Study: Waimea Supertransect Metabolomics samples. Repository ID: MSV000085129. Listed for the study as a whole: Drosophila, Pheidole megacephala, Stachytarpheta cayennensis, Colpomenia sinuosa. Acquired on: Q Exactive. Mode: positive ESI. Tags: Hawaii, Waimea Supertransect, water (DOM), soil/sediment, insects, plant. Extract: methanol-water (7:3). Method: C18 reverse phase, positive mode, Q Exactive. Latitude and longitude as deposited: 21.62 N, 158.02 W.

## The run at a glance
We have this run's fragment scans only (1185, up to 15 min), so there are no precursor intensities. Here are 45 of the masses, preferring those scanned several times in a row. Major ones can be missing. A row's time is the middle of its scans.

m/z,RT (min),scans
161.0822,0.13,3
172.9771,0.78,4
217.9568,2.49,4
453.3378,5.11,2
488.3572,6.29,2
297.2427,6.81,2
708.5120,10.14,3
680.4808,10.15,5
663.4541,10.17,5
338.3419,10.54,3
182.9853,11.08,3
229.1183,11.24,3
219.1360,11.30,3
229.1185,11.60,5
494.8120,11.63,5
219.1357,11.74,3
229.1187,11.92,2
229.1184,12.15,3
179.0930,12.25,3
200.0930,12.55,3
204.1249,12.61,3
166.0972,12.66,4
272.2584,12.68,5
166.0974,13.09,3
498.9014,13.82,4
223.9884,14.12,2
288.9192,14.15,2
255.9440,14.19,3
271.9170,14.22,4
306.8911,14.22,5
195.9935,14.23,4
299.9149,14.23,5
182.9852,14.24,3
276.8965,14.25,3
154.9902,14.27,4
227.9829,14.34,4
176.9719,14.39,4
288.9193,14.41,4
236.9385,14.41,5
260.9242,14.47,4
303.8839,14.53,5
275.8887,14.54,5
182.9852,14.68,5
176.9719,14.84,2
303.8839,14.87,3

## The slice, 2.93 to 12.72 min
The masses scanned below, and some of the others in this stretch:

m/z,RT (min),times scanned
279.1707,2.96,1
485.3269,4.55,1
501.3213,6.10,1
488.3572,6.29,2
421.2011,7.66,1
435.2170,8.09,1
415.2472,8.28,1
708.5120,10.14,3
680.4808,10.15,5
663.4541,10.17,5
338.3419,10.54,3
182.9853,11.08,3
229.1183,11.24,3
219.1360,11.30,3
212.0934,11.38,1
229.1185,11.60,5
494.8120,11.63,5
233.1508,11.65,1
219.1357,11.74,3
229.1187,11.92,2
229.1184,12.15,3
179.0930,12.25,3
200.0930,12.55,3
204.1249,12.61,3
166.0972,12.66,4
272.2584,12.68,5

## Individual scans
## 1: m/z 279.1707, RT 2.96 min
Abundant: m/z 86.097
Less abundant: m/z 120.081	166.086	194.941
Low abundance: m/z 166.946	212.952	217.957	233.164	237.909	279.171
Ion C15H23N2O3+, likely [M+H]+ of C15H22N2O3; structure open. Likely class: Carboxylic acids and derivatives. This scan alone may not settle the call.
Chance of each structure for C15H22N2O3 [M+H]+: COC(=O)C(Cc1ccccc1)NC(=O)C(N)C(C)C: 0.15; none of these: 0.85
Peak assignments: 86.097: C5H12N+; 120.081: C8H10N+; 166.086: C9H12NO2+; 279.171: C15H23N2O3+ (precursor)

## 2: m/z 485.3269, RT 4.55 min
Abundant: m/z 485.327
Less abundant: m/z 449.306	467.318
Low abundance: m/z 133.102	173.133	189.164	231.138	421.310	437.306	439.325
Ion C30H45O5+, likely [M+H]+ of C30H44O5; structure open.
Peak assignments: 133.102: C10H13+; 173.133: C13H17+; 189.164: C14H21+; 231.138: C15H19O2+; 421.310: C29H41O2+ (CH2O2 + H2O lost); 437.306: C29H41O3+ (CH4O2 lost); 449.306: C30H41O3+ (2 H2O lost); 467.318: C30H43O4+ (H2O lost); 485.327: C30H45O5+ (precursor)

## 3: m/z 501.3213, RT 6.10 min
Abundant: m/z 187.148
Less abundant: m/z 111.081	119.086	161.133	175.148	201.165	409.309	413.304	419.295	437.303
Ion C30H45O6+, likely [M+H]+ of C30H44O6; structure open. Likely class: Prenol lipids.
Peak assignments: 111.081: C7H11O+; 119.086: C9H11+; 161.133: C12H17+; 175.148: C13H19+; 187.148: C14H19+; 201.165: C15H21+; 419.295: C29H39O2+

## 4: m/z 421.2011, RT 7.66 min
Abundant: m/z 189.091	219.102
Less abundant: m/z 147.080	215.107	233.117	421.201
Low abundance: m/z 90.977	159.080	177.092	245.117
Ion C26H29O5+, likely [M+H]+ of C26H28O5; structure open.
Chance of each structure for C26H28O5 [M+H]+: Cc1c(O)c2c(c3c1OC(C)(C)C=C3)OCC(c1ccc(O)c3c1OC(C)(C)C=C3)C2: 0.19; COc1c2c(cc3c1CC(c1ccc(O)c4c1OC(C)(C)C=C4)CO3)OC(C)(C)C=C2 (in silico): 0.12; COc1cc2c(c3c1CC(c1ccc(O)c4c1OC(C)(C)C=C4)CO3)C=CC(C)(C)O2: 0.08; none of these: 0.61
Peak assignments: 147.080: C10H11O+; 159.080: C11H11O+; 177.092: C11H13O2+; 189.091: C12H13O2+; 215.107: C14H15O2+; 219.102: C13H15O3+; 233.117: C14H17O3+; 421.201: C26H29O5+ (precursor)

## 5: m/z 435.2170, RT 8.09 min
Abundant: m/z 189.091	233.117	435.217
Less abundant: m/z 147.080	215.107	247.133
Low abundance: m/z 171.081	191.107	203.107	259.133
Ion formula probably C27H31O5+.
Peak assignments: 147.080: C10H11O+; 189.091: C12H13O2+; 215.107: C14H15O2+; 233.117: C14H17O3+; 247.133: C15H19O3+; 259.133: C16H19O3+; 435.217: C27H31O5+ (precursor)

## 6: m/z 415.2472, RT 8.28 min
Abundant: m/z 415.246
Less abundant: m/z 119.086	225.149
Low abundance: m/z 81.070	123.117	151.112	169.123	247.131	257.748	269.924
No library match. Candidate ion formulas, none certain: C25H35O5+ 0.50. If C25H35O5+: fragments: 225.149 C13H21O3+, 169.123 C10H17O2+, 151.112 C10H15O+, 123.117 C9H15+, 119.086 C9H11+, 81.070 C6H9+.

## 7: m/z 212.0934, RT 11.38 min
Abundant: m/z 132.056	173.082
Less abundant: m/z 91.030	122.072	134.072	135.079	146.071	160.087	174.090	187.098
Formula only (level 4): C11H9N5, [M+H]+.
Peak assignments: 91.030: C5H3N2+; 132.056: C7H6N3+ (C4H4N2 lost); 134.072: C7H8N3+ (C4H2N2 lost); 146.071: C8H8N3+ (C3H2N2 lost); 173.082: C9H9N4+ (C2HN lost)

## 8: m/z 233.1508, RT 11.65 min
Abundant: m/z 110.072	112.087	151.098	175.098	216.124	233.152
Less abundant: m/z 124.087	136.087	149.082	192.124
Ion formula C11H17N6+; adduct and structure open. This ion alone may not settle the call.
Peak assignments: 110.072: C5H8N3+; 112.087: C5H10N3+; 124.087: C6H10N3+; 136.087: C7H10N3+ (C4H7N3 lost); 149.082: C7H9N4+ (C4H8N2 lost); 151.098: C7H11N4+ (C4H6N2 lost); 175.098: C9H11N4+ (C2H6N2 lost); 192.124: C9H14N5+ (C2H3N lost); 216.124: C11H14N5+ (NH3 lost); 233.152: C11H17N6+ (precursor)

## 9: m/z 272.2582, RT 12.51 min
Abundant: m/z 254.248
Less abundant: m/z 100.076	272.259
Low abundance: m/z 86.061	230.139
Ion C16H34NO2+, likely [M+H]+ of C16H33NO2; structure open.
Chance of each structure for C16H33NO2 [M+H]+: CCCCCCCCCCCCN1CCOC(O)C1 (in silico): 0.11; none of these: 0.89
Peak assignments: 86.061: C4H8NO+; 100.076: C5H10NO+; 254.248: C16H32NO+ (H2O lost); 272.259: C16H34NO2+ (precursor)

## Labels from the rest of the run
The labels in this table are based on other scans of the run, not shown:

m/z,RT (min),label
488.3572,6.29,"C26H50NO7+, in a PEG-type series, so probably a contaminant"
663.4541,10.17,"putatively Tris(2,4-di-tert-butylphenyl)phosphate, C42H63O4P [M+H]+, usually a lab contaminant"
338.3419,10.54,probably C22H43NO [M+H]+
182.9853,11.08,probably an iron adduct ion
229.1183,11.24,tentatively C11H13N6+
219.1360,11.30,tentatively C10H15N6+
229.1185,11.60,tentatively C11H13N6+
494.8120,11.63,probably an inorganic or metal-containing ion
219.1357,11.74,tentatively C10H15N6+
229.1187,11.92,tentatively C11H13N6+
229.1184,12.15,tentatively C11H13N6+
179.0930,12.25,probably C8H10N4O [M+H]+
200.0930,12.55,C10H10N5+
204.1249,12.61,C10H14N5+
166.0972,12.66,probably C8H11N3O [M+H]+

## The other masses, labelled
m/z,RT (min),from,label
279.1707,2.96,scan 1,probably C15H22N2O3 [M+H]+
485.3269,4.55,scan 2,probably C30H44O5 [M+H]+
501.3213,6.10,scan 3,probably C30H44O6 [M+H]+
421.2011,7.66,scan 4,probably C26H28O5 [M+H]+
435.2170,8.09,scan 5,tentatively C27H31O5+
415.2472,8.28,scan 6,no label
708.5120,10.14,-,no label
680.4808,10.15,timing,"probably [M+NH4]+ of the molecule that gives 663.4541 (putatively Tris(2,4-di-tert-butylphenyl)phosphate), usually a lab contaminant"
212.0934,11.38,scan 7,probably C11H9N5 [M+H]+
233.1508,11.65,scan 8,probably C11H17N6+
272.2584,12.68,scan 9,probably C16H33NO2 [M+H]+

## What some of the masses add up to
- At 10.17 min, 2 masses probably come from one molecule, putatively Tris(2,4-di-tert-butylphenyl)phosphate (C42H63O4P), usually a lab contaminant: 663.4541 [M+H]+ and 680.4808 [M+NH4]+.